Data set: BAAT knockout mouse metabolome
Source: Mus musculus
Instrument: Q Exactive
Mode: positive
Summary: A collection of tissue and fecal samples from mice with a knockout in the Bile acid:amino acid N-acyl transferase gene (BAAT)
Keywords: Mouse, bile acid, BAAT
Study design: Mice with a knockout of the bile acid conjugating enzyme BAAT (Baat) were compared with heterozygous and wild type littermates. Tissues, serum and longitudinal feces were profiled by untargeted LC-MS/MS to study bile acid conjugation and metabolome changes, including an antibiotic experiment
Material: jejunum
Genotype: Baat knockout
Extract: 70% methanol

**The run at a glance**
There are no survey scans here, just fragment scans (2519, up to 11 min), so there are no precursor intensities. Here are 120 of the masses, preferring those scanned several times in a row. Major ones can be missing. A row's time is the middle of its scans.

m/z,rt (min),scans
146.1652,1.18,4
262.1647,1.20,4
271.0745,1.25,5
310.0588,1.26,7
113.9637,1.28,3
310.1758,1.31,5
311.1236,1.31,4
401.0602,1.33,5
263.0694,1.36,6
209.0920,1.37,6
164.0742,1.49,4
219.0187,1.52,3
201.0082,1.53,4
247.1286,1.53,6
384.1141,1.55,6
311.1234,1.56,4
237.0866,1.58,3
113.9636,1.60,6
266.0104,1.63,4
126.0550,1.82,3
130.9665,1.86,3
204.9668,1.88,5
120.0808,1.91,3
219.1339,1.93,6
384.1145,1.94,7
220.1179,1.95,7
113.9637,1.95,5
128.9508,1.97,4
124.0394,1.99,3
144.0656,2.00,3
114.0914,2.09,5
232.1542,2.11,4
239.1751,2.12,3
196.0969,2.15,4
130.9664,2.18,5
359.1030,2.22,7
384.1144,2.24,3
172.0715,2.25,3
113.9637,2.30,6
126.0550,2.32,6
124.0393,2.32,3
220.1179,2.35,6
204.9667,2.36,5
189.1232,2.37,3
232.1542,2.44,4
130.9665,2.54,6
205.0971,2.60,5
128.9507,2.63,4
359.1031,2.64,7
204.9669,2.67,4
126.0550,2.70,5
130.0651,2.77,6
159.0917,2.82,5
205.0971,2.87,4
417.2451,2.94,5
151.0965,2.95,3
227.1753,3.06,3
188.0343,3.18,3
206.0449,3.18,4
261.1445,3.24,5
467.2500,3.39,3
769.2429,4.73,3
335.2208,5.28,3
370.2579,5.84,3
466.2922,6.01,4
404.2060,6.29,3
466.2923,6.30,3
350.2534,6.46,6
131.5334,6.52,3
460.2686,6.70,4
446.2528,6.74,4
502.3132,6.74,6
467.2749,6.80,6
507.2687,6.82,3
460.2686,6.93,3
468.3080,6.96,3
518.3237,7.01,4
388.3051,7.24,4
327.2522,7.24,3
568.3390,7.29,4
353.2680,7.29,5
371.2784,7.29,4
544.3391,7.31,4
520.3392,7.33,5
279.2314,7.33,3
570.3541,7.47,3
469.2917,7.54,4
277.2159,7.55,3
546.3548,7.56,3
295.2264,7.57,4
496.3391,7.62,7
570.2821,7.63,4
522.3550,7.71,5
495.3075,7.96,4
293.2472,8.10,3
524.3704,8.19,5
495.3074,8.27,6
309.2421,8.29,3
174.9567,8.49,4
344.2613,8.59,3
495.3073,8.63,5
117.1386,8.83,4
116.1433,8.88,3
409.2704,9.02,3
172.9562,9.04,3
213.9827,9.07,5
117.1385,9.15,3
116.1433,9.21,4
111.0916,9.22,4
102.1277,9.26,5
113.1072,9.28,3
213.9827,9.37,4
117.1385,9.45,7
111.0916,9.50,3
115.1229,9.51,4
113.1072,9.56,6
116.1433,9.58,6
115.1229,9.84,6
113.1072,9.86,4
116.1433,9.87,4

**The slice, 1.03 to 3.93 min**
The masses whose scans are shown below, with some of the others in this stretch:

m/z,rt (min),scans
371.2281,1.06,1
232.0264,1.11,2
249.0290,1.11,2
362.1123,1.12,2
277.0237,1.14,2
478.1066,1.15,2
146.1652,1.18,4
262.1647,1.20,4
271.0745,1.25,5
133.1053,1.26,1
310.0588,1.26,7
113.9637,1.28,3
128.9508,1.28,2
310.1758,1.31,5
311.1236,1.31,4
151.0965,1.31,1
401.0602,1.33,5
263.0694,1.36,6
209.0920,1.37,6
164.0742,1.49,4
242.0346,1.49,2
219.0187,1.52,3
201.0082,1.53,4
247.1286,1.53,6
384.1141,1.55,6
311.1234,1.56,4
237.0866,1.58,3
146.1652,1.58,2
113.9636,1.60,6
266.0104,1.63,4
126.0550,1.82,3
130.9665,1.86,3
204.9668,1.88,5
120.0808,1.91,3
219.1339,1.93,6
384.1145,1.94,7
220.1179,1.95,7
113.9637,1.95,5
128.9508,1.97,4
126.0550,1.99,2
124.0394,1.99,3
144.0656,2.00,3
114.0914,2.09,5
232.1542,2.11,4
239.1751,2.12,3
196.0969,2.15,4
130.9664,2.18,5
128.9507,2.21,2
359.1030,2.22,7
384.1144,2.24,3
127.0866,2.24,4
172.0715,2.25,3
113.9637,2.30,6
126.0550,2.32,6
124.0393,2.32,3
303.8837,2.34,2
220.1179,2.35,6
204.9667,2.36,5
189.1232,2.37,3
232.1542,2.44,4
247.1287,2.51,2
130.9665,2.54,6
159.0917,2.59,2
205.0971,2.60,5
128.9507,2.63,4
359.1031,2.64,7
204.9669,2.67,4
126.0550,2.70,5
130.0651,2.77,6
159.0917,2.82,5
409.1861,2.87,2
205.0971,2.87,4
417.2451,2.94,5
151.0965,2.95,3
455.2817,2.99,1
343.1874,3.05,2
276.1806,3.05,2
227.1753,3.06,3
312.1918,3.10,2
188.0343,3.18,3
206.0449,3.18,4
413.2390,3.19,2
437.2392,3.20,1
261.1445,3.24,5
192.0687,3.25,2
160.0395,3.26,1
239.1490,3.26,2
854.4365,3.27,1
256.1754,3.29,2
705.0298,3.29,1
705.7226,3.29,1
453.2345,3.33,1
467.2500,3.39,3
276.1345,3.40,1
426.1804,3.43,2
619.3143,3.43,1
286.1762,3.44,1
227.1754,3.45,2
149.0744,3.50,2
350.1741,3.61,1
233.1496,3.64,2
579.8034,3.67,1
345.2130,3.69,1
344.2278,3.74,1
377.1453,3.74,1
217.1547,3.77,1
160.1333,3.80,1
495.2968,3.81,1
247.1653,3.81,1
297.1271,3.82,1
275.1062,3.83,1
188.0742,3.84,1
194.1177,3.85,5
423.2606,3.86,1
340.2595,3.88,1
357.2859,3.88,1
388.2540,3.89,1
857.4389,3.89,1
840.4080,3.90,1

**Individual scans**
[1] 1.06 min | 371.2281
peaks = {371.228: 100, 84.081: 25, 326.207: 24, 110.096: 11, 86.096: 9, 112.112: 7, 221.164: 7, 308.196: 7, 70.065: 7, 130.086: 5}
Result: Tentative composition C17H31N4O5+.
Peak formulas, by exact mass: m/z 70.065 C4H8N+; m/z 84.081 C5H10N+; m/z 86.096 C5H12N+; m/z 110.096 C7H12N+; m/z 112.112 C7H14N+; m/z 130.086 C6H12NO2+; m/z 221.164 C13H21N2O+; m/z 308.196 C16H26N3O3+ (CH5NO2 lost); m/z 326.207 C16H28N3O4+ (CH3NO lost); m/z 371.228 precursor

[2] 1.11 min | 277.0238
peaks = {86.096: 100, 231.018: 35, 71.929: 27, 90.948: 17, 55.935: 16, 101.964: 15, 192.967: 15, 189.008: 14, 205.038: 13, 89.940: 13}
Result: Reads as iron adduct ion (FeC8H15NO6+).

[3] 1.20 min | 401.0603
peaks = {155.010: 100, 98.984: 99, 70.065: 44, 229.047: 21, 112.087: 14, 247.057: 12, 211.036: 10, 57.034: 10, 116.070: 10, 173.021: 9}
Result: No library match. Ranked ion formulas (unconfirmed): C12H14N6O8P+ 0.09. Fragments with one fitting formula: 116.070 C5H10NO2+, 112.087 C5H10N3+, 70.065 C4H8N+, 57.034 C3H5O+. Possible markers: 70.065 (proline immonium).

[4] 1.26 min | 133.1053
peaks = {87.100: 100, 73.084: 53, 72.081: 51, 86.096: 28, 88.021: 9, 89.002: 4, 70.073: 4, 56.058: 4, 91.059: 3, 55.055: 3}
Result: The ion is C6H14NO2+. The selected precursor is its M+1 isotope peak.

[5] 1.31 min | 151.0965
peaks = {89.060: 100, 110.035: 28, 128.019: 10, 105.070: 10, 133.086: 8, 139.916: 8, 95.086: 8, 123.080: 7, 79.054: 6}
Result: Likely Triethylene glycol, OCCOCCOCCO (C6H14O4, [M+H]+).
Peak formulas, by exact mass: m/z 79.054 C6H7+; m/z 89.060 C4H9O2+ from *CCOCCO; m/z 133.086 C6H13O3+ (H2O lost)
Structure candidates for C6H14O4 [M+H]+, most likely first: Triethylene glycol, OCCOCCOCCO: 0.77; other: 0.23

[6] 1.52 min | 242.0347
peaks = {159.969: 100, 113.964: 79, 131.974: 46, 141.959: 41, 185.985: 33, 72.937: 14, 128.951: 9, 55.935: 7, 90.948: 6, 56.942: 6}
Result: Likely inorganic or metal-containing ion.

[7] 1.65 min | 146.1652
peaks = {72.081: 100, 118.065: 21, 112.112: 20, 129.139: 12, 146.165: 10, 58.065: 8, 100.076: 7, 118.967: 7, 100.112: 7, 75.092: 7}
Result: [M+H]+ of C7H19N3; best candidate, uncertain: spermidine, NCCCCNCCCN. Likely class: Organonitrogen compounds.
Peak formulas, by exact mass: m/z 58.065 C3H8N+ (C4H12N2 lost); m/z 72.081 C4H10N+ (C3H10N2 lost); m/z 75.092 C3H11N2+ (C4H9N lost); m/z 100.112 C6H14N+ (CH6N2 lost); m/z 129.139 C7H17N2+ (NH3 lost); m/z 146.165 precursor
Structure candidates for C7H19N3 [M+H]+, most likely first: spermidine, NCCCCNCCCN: 0.63; other: 0.37

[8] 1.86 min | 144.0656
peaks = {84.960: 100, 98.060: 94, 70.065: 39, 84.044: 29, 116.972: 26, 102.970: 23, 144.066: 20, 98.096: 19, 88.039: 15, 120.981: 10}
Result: The ion is C6H10NO3+. Likely class: Carboxylic acids and derivatives. May be an in-source fragment.
Peak formulas, by exact mass: m/z 70.065 C4H8N+ (C2H2O3 lost); m/z 84.044 C4H6NO+ (C2H4O2 lost); m/z 88.039 C3H6NO2+ (C3H4O lost); m/z 98.060 C5H8NO+ (CH2O2 lost); m/z 144.066 precursor

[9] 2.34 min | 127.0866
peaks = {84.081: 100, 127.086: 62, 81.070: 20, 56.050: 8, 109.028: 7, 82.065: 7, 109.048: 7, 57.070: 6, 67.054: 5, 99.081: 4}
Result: C6H11N2O+; most likely C6H10N2O as [M+H]+. No structure assigned.
Peak formulas, by exact mass: m/z 56.050 C3H6N+ (C3H5NO lost); m/z 57.070 C4H9+ (C2H2N2O lost); m/z 67.054 C5H7+ (CH4N2O lost); m/z 82.065 C5H8N+ (CH3NO lost); m/z 84.081 C5H10N+ (HNCO lost); m/z 127.086 precursor
Structure candidates for C6H10N2O [M+H]+, most likely first: C=CC1NC(=O)NC1C (in silico): 0.11; 5,6-dimethyl-3,4-dihydro-1H-pyrimidin-2-one, CC1=C(C)NC(=O)NC1: 0.07; 4-ethyl-5,6-dihydro-1H-pyrimidin-2-one, CCC1=NC(=O)NCC1: 0.05; 3,3a,4,5,6,6a-hexahydro-1H-cyclopenta[d]imidazol-2-one, O=C1NC2CCCC2N1: 0.05; other: 0.72

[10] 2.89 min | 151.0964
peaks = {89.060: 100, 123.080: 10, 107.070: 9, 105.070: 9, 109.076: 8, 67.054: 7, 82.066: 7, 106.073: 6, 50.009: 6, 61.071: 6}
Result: Likely Triethylene glycol, OCCOCCOCCO (C6H14O4, [M+H]+).
Peak formulas, by exact mass: m/z 67.054 C5H7+; m/z 89.060 C4H9O2+ from *CCOCCO; m/z 107.070 C4H11O3+ (C2H4O lost)
Structure candidates for C6H14O4 [M+H]+, most likely first: Triethylene glycol, OCCOCCOCCO: 0.78; other: 0.22

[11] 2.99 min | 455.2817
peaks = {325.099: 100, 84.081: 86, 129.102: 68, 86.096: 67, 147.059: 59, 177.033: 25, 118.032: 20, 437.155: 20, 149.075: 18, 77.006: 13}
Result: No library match. No formula scored well. Fragments with one fitting formula: 129.102 C6H13N2O+, 86.096 C5H12N+, 84.081 C5H10N+. Possible markers: 86.096 (leucine or isoleucine immonium), 84.081 (lysine or pipecolate immonium).

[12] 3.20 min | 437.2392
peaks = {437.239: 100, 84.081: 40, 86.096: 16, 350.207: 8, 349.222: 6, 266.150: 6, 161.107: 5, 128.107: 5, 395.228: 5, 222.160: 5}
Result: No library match. Ranked ion formulas (unconfirmed): C21H33N4O6+ 0.31. Neutral losses: C2H2O to 395.228. Fragments with one fitting formula: 161.107 C10H13N2+, 128.107 C7H14NO+, 86.096 C5H12N+, 84.081 C5H10N+. Possible markers: 86.096 (leucine or isoleucine immonium), 84.081 (lysine or pipecolate immonium).

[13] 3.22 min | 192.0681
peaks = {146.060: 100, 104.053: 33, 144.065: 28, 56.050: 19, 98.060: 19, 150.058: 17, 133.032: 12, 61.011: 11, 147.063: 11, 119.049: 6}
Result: Likely N-acetyl-dl-methionine, CSCCC(NC(C)=O)C(=O)O (C7H13NO3S, [M+H]+).
Peak formulas, by exact mass: m/z 56.050 C3H6N+; m/z 61.011 C2H5S+; m/z 98.060 C5H8NO+ (C2H6O2S lost); m/z 104.053 C4H10NS+ (C3H4O3 lost); m/z 133.032 C5H9O2S+ from *C(CCSC)C(=O)O; m/z 144.065 C6H10NO3+ (CH4S lost); m/z 150.058 C5H12NO2S+ (C2H2O lost)
Structure candidates for C7H13NO3S [M+H]+, most likely first: N-acetyl-dl-methionine, CSCCC(NC(C)=O)C(=O)O: 0.87; other: 0.13

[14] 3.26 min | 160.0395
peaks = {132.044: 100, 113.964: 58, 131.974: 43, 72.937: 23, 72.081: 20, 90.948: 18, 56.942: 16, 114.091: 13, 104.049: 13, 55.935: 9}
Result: The ion is C9H6NO2+. May be an in-source fragment. Much of the strong signal is not assigned to this ion.

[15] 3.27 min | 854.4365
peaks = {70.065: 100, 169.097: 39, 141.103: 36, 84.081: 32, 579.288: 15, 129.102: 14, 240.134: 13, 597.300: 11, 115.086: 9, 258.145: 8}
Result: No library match. No formula scored well. Fragments with one fitting formula: 169.097 C8H13N2O2+, 141.103 C7H13N2O+, 129.102 C6H13N2O+, 115.086 C5H11N2O+, 84.081 C5H10N+, 70.065 C4H8N+. Possible markers: 84.081 (lysine or pipecolate immonium), 70.065 (proline immonium).

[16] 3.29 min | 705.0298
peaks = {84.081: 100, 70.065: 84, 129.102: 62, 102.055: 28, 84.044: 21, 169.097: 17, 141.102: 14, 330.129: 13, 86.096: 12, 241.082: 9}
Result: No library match. No formula scored well. Fragments with one fitting formula: 169.097 C8H13N2O2+, 141.102 C7H13N2O+, 129.102 C6H13N2O+, 102.055 C4H8NO2+, 86.096 C5H12N+, 84.081 C5H10N+, 84.044 C4H6NO+, 70.065 C4H8N+. Possible markers: 84.081 (lysine or pipecolate immonium), 84.044 (glutamate or glutamine fragment), 70.065 (proline immonium).

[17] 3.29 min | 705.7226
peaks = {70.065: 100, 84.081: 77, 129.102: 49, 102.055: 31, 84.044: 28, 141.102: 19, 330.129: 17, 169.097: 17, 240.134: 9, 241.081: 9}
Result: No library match. Ranked ion formulas (unconfirmed): C46H93N2O2+ 0.47. Fragments with one fitting formula: 169.097 C8H13N2O2+, 141.102 C7H13N2O+, 129.102 C6H13N2O+, 102.055 C4H8NO2+, 84.081 C5H10N+, 84.044 C4H6NO+, 70.065 C4H8N+. Possible markers: 84.081 (lysine or pipecolate immonium), 84.044 (glutamate or glutamine fragment), 70.065 (proline immonium).

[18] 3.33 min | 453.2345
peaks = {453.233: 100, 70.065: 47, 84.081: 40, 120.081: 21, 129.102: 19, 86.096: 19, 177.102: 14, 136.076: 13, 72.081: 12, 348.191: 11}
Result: Tentative composition C21H33N4O7+. This ion alone may not settle the call.
Peak formulas, by exact mass: m/z 70.065 C4H8N+; m/z 72.081 C4H10N+; m/z 84.081 C5H10N+; m/z 86.096 C5H12N+; m/z 120.081 C8H10N+; m/z 129.102 C6H13N2O+; m/z 136.076 C8H10NO+; m/z 177.102 C10H13N2O+; m/z 348.191 C18H26N3O4+; m/z 453.233 precursor

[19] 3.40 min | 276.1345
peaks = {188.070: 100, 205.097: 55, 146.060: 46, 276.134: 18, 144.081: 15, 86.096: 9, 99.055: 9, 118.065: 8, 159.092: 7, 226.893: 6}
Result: [M+H]+ of C14H17N3O3; probably Alanyl-tryptophan, CC(N)C(=O)NC(Cc1c[nH]c2ccccc12)C(=O)O or a near isomer.
Peak formulas, by exact mass: m/z 86.096 C5H12N+; m/z 99.055 C4H7N2O+; m/z 118.065 C8H8N+; m/z 144.081 C10H10N+; m/z 146.060 C9H8NO+; m/z 159.092 C10H11N2+; m/z 188.070 C11H10NO2+ (C3H8N2O lost); m/z 205.097 C11H13N2O2+ (C3H5NO lost); m/z 276.134 precursor

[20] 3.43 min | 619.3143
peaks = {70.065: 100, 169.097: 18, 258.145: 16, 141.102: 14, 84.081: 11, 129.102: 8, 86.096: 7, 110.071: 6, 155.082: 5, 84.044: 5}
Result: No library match. No formula scored well. Fragments with one fitting formula: 169.097 C8H13N2O2+, 155.082 C7H11N2O2+, 141.102 C7H13N2O+, 129.102 C6H13N2O+, 110.071 C5H8N3+, 86.096 C5H12N+, 84.081 C5H10N+, 70.065 C4H8N+. Possible markers: 70.065 (proline immonium).

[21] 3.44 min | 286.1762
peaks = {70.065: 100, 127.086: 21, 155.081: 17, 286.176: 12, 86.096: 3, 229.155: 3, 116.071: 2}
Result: C13H24N3O4+; most likely C13H23N3O4 as [M+H]+. No structure assigned.
Peak formulas, by exact mass: m/z 70.065 C4H8N+; m/z 127.086 C6H11N2O+; m/z 155.081 C7H11N2O2+; m/z 286.176 precursor
Structure candidates for C13H23N3O4 [M+H]+, most likely first: Gly-Pro-Ile, CCC(C)C(NC(=O)C1CCCN1C(=O)CN)C(=O)O: 0.16; Gly-Pro-Leu, CC(C)CC(NC(=O)C1CCCN1C(=O)CN)C(=O)O: 0.10; other: 0.74

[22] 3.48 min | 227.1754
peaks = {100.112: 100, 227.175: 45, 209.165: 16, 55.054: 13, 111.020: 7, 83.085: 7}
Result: The ion is C12H23N2O2+.
Peak formulas, by exact mass: m/z 55.054 C4H7+; m/z 83.085 C6H11+; m/z 100.112 C6H14N+; m/z 209.165 C12H21N2O+ (H2O lost); m/z 227.175 precursor

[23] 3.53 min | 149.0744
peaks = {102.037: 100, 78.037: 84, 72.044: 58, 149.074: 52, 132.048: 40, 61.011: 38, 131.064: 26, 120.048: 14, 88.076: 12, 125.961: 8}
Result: The ion is C5H13N2OS+. Likely class: Carboxylic acids and derivatives.
Peak formulas, by exact mass: m/z 61.011 C2H5S+ (C3H8N2O lost); m/z 72.044 C3H6NO+ (C2H7NS lost); m/z 78.037 C2H8NS+ (C3H5NO lost); m/z 88.076 C4H10NO+ (CH3NS lost); m/z 102.037 C4H8NS+ (CH5NO lost); m/z 120.048 C4H10NOS+ (CH3N lost); m/z 131.064 C5H11N2S+ (H2O lost); m/z 132.048 C5H10NOS+ (NH3 lost); m/z 149.074 precursor

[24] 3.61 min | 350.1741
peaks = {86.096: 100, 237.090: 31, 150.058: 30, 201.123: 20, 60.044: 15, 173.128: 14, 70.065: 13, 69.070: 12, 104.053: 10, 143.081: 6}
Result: Tentatively Ile-Ser-Met, CCC(C)C(N)C(=O)NC(CO)C(=O)NC(CCSC)C(=O)O or a related isomer (C14H27N3O5S, [M+H]+). Likely class: Polypeptides.
Peak formulas, by exact mass: m/z 60.044 C2H6NO+; m/z 69.070 C5H9+; m/z 70.065 C4H8N+; m/z 86.096 C5H12N+; m/z 104.053 C4H10NS+; m/z 143.081 C6H11N2O2+; m/z 150.058 C5H12NO2S+; m/z 173.128 C8H17N2O2+; m/z 201.123 C9H17N2O3+; m/z 237.090 C8H17N2O4S+

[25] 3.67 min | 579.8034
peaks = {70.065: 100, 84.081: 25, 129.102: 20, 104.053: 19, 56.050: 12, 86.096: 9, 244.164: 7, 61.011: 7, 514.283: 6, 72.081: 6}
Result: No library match. No formula scored well. Fragments with one fitting formula: 129.102 C6H13N2O+, 86.096 C5H12N+, 84.081 C5H10N+, 72.081 C4H10N+, 70.065 C4H8N+, 56.050 C3H6N+. Possible markers: 84.081 (lysine or pipecolate immonium), 70.065 (proline immonium).

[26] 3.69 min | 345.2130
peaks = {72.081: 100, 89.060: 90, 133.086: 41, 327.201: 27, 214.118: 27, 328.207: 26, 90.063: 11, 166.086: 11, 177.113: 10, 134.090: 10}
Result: C15H29N4O5+; most likely C15H28N4O5 as [M+H]+. No structure assigned.
Peak formulas, by exact mass: m/z 72.081 C4H10N+; m/z 89.060 C4H9O2+; m/z 133.086 C6H13O3+; m/z 166.086 C9H12NO2+; m/z 214.118 C9H16N3O3+

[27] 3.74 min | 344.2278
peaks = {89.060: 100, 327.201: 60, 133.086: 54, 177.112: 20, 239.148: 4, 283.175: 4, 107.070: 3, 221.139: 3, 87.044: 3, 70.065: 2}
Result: C14H30O8, seen as [M+NH4]+; assigned to heptaethylene glycol, OCCOCCOCCOCCOCCOCCOCCO. Likely class: Organooxygen compounds.
Peak formulas, by exact mass: m/z 89.060 C4H9O2+ from *CCOCCO; m/z 133.086 C6H13O3+ from *CCOCCOCCO; m/z 177.112 C8H17O4+ from *CCOCCOCCOCCO; m/z 239.148 C10H23O6+ from *OCCOCCOCCOCCOCCO; m/z 327.201 C14H31O8+ (NH3 lost)
Structure candidates for C14H30O8 [M+NH4]+, most likely first: heptaethylene glycol, OCCOCCOCCOCCOCCOCCOCCO: 0.96; other: 0.04

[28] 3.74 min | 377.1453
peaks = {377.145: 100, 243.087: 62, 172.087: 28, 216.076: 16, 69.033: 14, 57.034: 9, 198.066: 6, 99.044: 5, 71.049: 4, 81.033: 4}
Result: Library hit: Riboflavin; C17H20N4O6; [M+H]+; Cc1cc2nc3c(=O)[nH]c(=O)nc-3n(CC(O)C(O)C(O)CO)c2cc1C. Belongs to Organoheterocyclic compounds / Pteridines and derivatives.
Peak formulas, by exact mass: m/z 57.034 C3H5O+; m/z 69.033 C4H5O+; m/z 71.049 C4H7O+; m/z 81.033 C5H5O+; m/z 99.044 C5H7O2+; m/z 172.087 C10H10N3+; m/z 198.066 C11H8N3O+; m/z 216.076 C11H10N3O2+; m/z 243.087 C12H11N4O2+ from *n1c2nc(=O)[nH]c(=O)c-2nc2cc(C)c(C)cc21; m/z 377.145 precursor

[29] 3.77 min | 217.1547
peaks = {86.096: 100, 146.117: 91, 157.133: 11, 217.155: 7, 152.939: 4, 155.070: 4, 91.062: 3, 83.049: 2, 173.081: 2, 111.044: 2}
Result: C10H21N2O3+; most likely C10H20N2O3 as [M+H]+. No structure assigned. Likely class: Carboxylic acids and derivatives.
Peak formulas, by exact mass: m/z 86.096 C5H12N+; m/z 146.117 C7H16NO2+ (C3H5NO lost); m/z 157.133 C8H17N2O+ (C2H4O2 lost); m/z 217.155 precursor

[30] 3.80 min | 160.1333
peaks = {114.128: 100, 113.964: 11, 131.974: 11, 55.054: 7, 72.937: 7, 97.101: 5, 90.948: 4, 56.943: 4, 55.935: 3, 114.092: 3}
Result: The ion is C8H18NO2+. Likely class: Carboxylic acids and derivatives.
Peak formulas, by exact mass: m/z 55.054 C4H7+; m/z 97.101 C7H13+ (CH5NO2 lost); m/z 114.128 C7H16N+ (CH2O2 lost)

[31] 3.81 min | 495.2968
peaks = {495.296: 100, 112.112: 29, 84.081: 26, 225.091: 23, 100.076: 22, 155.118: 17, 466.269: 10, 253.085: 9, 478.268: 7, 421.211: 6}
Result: C28H39N4O4+; most likely C28H38N4O4 as [M+H]+. No structure assigned. Likely class: Macrolactams.
Peak formulas, by exact mass: m/z 84.081 C5H10N+; m/z 100.076 C5H10NO+; m/z 112.112 C7H14N+; m/z 155.118 C8H15N2O+; m/z 225.091 C15H13O2+; m/z 253.085 C16H13O3+; m/z 421.211 C25H29N2O4+ (C3H10N2 lost); m/z 466.269 C27H36N3O4+ (CH3N lost); m/z 478.268 C28H36N3O4+ (NH3 lost); m/z 495.296 precursor
Structure candidates for C28H38N4O4 [M+H]+, most likely first: O=C1CC2NCCCNCCCCN(CCCN1)C(=O)CCc1ccc(O)c(c1)Oc1ccc2cc1 (in silico): 0.17; O=C1CC2NCCCNCCCCN(CCCN1)C(=O)C(Cc1ccc(O)cc1)c1cc2ccc1O (in silico): 0.03; other: 0.80

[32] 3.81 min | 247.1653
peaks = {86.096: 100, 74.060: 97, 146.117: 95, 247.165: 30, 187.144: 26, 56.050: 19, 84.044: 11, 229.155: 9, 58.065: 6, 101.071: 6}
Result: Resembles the [M+H]+ spectrum of Thr-Ile (CCC(C)C(NC(=O)C(N)C(C)O)C(=O)O, m/z 233.1496); the precursor differs by +CH2. (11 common, 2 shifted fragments) Likely C11H22N2O4, observed as [M+H]+. Suggests one more CH2 (methylated form or homolog). The formula is firmer than the structure.
Peak formulas, by exact mass: m/z 56.050 C3H6N+; m/z 58.065 C3H8N+; m/z 74.060 C3H8NO+; m/z 84.044 C4H6NO+; m/z 86.096 C5H12N+; m/z 101.071 C4H9N2O+; m/z 146.117 C7H16NO2+; m/z 187.144 C9H19N2O2+ (C2H4O2 lost); m/z 229.155 C11H21N2O3+ (H2O lost); m/z 247.165 precursor

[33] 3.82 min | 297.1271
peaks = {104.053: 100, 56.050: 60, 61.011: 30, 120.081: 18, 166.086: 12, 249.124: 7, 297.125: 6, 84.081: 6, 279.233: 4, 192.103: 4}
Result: [M+H]+ of H-Met-Phe-OH (C14H20N2O3S); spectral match. CSCCC(N)C(=O)NC(Cc1ccccc1)C(=O)O Regioisomers cannot be ruled out by MS2.
Peak formulas, by exact mass: m/z 56.050 C3H6N+; m/z 61.011 C2H5S+; m/z 84.081 C5H10N+; m/z 104.053 C4H10NS+ from *C(N)CCSC; m/z 120.081 C8H10N+ phenylalanine immonium; m/z 166.086 C9H12NO2+ from *NC(Cc1ccccc1)C(=O)O; m/z 249.124 C13H17N2O3+ (CH4S lost); m/z 297.125 precursor

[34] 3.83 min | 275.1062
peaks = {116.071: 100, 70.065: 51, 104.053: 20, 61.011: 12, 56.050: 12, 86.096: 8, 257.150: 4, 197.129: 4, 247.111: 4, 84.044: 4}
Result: C11H19N2O4S+; most likely C11H18N2O4S as [M+H]+. No structure assigned.
Peak formulas, by exact mass: m/z 56.050 C3H6N+; m/z 61.011 C2H5S+; m/z 70.065 C4H8N+; m/z 86.096 C5H12N+; m/z 104.053 C4H10NS+; m/z 116.071 C5H10NO2+
Structure candidates for C11H18N2O4S [M+H]+, most likely first: CSCCC(NC=O)C(=O)N1CCCC1C(=O)O (in silico): 0.23; other: 0.77

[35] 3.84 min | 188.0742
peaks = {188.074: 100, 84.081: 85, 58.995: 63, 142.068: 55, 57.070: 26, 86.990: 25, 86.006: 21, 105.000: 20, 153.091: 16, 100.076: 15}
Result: The ion is C8H14NO2S+. Likely class: Carboxylic acids and derivatives.
Peak formulas, by exact mass: m/z 57.070 C4H9+; m/z 58.995 C2H3S+; m/z 84.081 C5H10N+; m/z 86.006 C3H4NS+; m/z 86.990 C3H3OS+; m/z 100.076 C5H10NO+ (C3H4OS lost); m/z 105.000 C3H5O2S+ (C5H9N lost); m/z 142.068 C7H12NS+ (CH2O2 lost); m/z 188.074 precursor
Structure candidates for C8H13NO2S [M+H]+, most likely first: 2-butan-2-yl-4,5-dihydro-1,3-thiazole-4-carboxylic acid, CCC(C)C1=NC(C(=O)O)CS1: 0.19; CC(C)CC1=NC(C(=O)O)CS1: 0.09; CCCCC1=NC(C(=O)O)CS1 (in silico): 0.08; 2-tert-butyl-4,5-dihydro-1,3-thiazole-4-carboxylic acid, CC(C)(C)C1=NC(C(=O)O)CS1: 0.04; other: 0.60

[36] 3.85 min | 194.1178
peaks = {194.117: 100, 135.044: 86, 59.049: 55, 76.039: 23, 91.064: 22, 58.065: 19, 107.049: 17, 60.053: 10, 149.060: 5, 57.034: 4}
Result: The ion is C11H16NO2+.
Peak formulas, by exact mass: m/z 57.034 C3H5O+; m/z 58.065 C3H8N+; m/z 59.049 C3H7O+; m/z 76.039 C2H6NO2+; m/z 107.049 C7H7O+ (C4H9NO lost); m/z 135.044 C8H7O2+ (C3H9N lost); m/z 149.060 C9H9O2+ (C2H7N lost); m/z 194.117 precursor
Structure candidates for C11H16NO2 [M]+, most likely first: (4-carboxyphenyl)methyl-trimethylazanium, C[N+](C)(C)Cc1ccc(C(=O)O)cc1: 0.33; other: 0.67

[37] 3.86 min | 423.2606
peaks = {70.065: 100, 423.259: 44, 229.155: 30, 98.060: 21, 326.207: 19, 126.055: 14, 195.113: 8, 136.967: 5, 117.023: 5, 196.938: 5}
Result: C21H35N4O5+; most likely C21H34N4O5 as [M+H]+. No structure assigned. Likely class: Polypeptides.
Peak formulas, by exact mass: m/z 70.065 C4H8N+; m/z 98.060 C5H8NO+; m/z 126.055 C6H8NO2+; m/z 195.113 C10H15N2O2+; m/z 229.155 C11H21N2O3+; m/z 326.207 C16H28N3O4+ (C5H7NO lost); m/z 423.259 precursor
Structure candidates for C21H34N4O5 [M+H]+, most likely first: CC(C)CC(NC(=O)C1CCCN1C(=O)C1CCCN1C(=O)C1CCCN1)C(=O)O (in silico): 0.09; CCC(C)C(NC(=O)C1CCCN1C(=O)C1CCCN1C(=O)C1CCCN1)C(=O)O (in silico): 0.09; other: 0.82

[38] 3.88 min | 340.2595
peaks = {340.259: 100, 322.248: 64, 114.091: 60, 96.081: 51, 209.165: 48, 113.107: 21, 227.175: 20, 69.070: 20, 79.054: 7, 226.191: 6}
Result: The ion is C18H34N3O3+. Likely class: Lactams.
Peak formulas, by exact mass: m/z 69.070 C5H9+; m/z 79.054 C6H7+; m/z 96.081 C6H10N+; m/z 113.107 C6H13N2+; m/z 114.091 C6H12NO+; m/z 209.165 C12H21N2O+; m/z 226.191 C12H24N3O+; m/z 227.175 C12H23N2O2+; m/z 322.248 C18H32N3O2+ (H2O lost); m/z 340.259 precursor

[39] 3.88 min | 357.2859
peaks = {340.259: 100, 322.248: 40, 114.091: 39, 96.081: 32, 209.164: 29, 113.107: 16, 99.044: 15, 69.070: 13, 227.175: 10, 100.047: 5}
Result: The ion is C18H37N4O3+.
Peak formulas, by exact mass: m/z 69.070 C5H9+; m/z 96.081 C6H10N+; m/z 99.044 C5H7O2+; m/z 113.107 C6H13N2+; m/z 114.091 C6H12NO+; m/z 209.164 C12H21N2O+; m/z 227.175 C12H23N2O2+; m/z 322.248 C18H32N3O2+ (H2O + NH3 lost); m/z 340.259 C18H34N3O3+ (NH3 lost)
Structure candidates, most likely first: O=C1CCCCCNC(=O)CCCCCNC(=O)CCCCCN1 as [M+NH4]+: 0.22; NCCCCCC(=O)NCCCCCC(=O)NCCCCCC(N)=O as [M+H]+ (in silico): 0.05; other: 0.73

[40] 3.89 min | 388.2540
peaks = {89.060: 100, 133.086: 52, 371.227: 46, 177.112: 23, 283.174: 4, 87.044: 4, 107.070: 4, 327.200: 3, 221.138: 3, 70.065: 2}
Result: C16H34O9, seen as [M+NH4]+; assigned to Octaethylene glycol, OCCOCCOCCOCCOCCOCCOCCOCCO. Likely class: Organooxygen compounds.
Peak formulas, by exact mass: m/z 87.044 C4H7O2+; m/z 89.060 C4H9O2+ from *CCOCCO; m/z 133.086 C6H13O3+ from *CCOCCOCCO; m/z 177.112 C8H17O4+ from *CCOCCOCCOCCO; m/z 283.174 C12H27O7+ from *OCCOCCOCCOCCOCCOCCO; m/z 371.227 C16H35O9+ (NH3 lost)
Structure candidates for C16H34O9 [M+NH4]+, most likely first: Octaethylene glycol, OCCOCCOCCOCCOCCOCCOCCOCCO: 0.92; other: 0.08

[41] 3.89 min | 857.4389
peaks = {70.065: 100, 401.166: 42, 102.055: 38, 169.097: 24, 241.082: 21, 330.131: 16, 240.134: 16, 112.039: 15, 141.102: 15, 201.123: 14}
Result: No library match. No formula scored well. Fragments with one fitting formula: 169.097 C8H13N2O2+, 141.102 C7H13N2O+, 112.039 C5H6NO2+, 102.055 C4H8NO2+, 70.065 C4H8N+. Possible markers: 70.065 (proline immonium).

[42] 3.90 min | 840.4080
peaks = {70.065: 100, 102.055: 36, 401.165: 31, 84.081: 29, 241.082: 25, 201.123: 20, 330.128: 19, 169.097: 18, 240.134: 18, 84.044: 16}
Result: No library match. No formula scored well. Fragments with one fitting formula: 169.097 C8H13N2O2+, 102.055 C4H8NO2+, 84.081 C5H10N+, 84.044 C4H6NO+, 70.065 C4H8N+. Possible markers: 84.081 (lysine or pipecolate immonium), 84.044 (glutamate or glutamine fragment), 70.065 (proline immonium).

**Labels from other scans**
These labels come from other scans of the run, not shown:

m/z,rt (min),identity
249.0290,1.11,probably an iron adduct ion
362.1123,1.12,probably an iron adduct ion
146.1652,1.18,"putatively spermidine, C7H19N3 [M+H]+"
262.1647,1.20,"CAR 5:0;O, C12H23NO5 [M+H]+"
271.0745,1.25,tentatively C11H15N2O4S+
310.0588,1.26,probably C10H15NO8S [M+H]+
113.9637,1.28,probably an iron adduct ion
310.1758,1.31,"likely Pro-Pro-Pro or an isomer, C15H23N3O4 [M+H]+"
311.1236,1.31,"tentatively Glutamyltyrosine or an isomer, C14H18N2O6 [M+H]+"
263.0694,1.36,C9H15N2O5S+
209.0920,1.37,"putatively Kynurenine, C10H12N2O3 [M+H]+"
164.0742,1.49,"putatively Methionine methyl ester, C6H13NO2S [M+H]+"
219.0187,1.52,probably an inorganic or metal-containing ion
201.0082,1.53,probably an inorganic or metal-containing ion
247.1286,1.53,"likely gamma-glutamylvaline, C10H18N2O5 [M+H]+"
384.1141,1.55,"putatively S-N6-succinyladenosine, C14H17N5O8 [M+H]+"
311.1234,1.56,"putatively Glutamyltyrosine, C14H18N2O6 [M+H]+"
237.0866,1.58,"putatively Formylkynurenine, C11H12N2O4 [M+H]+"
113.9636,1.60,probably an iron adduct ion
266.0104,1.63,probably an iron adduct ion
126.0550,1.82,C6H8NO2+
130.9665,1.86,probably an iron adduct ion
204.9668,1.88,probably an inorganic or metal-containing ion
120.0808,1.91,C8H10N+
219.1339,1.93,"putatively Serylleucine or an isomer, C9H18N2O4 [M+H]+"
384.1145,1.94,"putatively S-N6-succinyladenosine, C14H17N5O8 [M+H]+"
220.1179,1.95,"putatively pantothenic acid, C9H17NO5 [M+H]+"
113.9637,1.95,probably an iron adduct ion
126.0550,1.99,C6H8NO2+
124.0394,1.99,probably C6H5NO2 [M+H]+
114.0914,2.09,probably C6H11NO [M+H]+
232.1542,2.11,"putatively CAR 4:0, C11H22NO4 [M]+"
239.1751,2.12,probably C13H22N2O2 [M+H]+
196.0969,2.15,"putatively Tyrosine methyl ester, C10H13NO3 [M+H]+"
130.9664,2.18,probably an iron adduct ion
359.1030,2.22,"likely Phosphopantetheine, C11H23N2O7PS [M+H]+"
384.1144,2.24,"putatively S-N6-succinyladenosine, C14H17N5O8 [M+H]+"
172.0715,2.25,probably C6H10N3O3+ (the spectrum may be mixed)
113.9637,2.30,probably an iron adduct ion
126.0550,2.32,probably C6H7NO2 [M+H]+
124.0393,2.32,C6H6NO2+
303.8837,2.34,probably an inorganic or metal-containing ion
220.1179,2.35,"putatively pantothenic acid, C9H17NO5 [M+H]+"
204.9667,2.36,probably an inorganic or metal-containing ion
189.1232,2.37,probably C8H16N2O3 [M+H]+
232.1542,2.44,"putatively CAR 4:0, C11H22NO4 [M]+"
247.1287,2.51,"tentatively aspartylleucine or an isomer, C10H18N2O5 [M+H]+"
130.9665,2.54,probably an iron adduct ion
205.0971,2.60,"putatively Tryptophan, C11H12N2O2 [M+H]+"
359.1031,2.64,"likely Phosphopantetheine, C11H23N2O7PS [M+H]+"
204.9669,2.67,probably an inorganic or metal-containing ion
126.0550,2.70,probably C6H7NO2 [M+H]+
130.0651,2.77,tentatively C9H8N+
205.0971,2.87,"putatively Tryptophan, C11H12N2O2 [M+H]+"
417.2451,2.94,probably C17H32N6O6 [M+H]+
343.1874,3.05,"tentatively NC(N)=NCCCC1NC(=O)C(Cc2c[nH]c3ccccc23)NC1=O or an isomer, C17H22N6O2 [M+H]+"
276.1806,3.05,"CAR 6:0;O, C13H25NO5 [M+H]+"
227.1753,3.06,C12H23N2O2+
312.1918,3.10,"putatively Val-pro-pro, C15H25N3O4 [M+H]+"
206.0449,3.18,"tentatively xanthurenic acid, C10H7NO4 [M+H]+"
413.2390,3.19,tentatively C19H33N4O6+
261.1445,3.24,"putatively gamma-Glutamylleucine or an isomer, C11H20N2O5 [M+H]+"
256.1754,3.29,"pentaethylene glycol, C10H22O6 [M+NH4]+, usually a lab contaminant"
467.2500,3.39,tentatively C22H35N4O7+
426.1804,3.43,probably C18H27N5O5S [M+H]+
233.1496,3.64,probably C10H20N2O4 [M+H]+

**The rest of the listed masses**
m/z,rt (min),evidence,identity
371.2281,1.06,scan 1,tentatively C17H31N4O5+
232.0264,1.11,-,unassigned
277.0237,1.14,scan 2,probably an iron adduct ion
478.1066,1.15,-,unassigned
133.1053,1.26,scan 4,perhaps an isotope peak of C6H14NO2+
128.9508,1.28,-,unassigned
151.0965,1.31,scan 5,"likely Triethylene glycol, C6H14O4 [M+H]+, usually a lab contaminant"
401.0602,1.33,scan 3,unassigned
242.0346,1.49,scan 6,probably an inorganic or metal-containing ion
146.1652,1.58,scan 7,"tentatively spermidine, C7H19N3 [M+H]+"
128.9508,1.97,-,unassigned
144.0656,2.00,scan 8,C6H10NO3+
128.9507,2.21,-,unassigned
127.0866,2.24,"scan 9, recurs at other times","probably C6H10N2O [M+H]+ (perhaps background, or a peak's tail)"
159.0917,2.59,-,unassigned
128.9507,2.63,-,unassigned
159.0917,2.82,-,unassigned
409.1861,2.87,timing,probably [2M+H]+ of the molecule that gives 205.0971 (putatively Tryptophan)
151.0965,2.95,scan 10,"likely Triethylene glycol, C6H14O4 [M+H]+, usually a lab contaminant"
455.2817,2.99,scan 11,unassigned
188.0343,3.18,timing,probably [M+H-H2O]+ of the molecule that gives 206.0449 (tentatively xanthurenic acid)
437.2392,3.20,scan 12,unassigned
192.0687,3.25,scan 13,"likely N-acetyl-dl-methionine, C7H13NO3S [M+H]+"
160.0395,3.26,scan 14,probably C9H6NO2+ (the spectrum may be mixed)
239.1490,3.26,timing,"probably [M+H]+ of the molecule that gives 256.1754 (pentaethylene glycol), usually a lab contaminant"
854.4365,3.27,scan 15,unassigned
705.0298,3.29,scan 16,unassigned
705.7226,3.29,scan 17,unassigned
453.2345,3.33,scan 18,tentatively C21H33N4O7+
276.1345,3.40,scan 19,"likely Alanyl-tryptophan or an isomer, C14H17N3O3 [M+H]+"
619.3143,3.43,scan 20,unassigned
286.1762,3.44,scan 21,probably C13H23N3O4 [M+H]+
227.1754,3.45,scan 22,C12H23N2O2+
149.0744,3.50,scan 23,C5H13N2OS+
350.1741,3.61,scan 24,"tentatively Ile-Ser-Met or an isomer, C14H27N3O5S [M+H]+"
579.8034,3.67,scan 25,unassigned
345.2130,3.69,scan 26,probably C15H28N4O5 [M+H]+
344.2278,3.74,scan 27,"heptaethylene glycol, C14H30O8 [M+NH4]+, usually a lab contaminant"
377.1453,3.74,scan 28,"putatively Riboflavin, C17H20N4O6 [M+H]+"
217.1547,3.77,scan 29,probably C10H20N2O3 [M+H]+
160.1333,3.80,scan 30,C8H18NO2+
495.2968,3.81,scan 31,probably C28H38N4O4 [M+H]+
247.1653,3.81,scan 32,probably C11H22N2O4 [M+H]+
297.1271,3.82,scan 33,"putatively H-Met-Phe-OH, C14H20N2O3S [M+H]+"
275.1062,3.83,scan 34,probably C11H18N2O4S [M+H]+
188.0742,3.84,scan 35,C8H14NO2S+
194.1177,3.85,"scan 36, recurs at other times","C11H16NO2+ (perhaps background, or a peak's tail)"
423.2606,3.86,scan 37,probably C21H34N4O5 [M+H]+
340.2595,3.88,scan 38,C18H34N3O3+
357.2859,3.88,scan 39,C18H37N4O3+
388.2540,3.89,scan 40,"Octaethylene glycol, C16H34O9 [M+NH4]+, usually a lab contaminant"
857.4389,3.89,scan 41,unassigned
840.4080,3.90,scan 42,unassigned

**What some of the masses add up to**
- At 2.87 min, 2 masses probably come from one molecule, putatively Tryptophan (C11H12N2O2): 205.0971 [M+H]+ and 409.1861 [2M+H]+.
- At 3.18 min, 2 masses probably come from one molecule, tentatively xanthurenic acid (C10H7NO4): 206.0449 [M+H]+ and 188.0343 [M+H-H2O]+.
- At 3.29 min, 2 masses probably come from one molecule, pentaethylene glycol (C10H22O6), usually a lab contaminant: 256.1754 [M+NH4]+ and 239.1490 [M+H]+.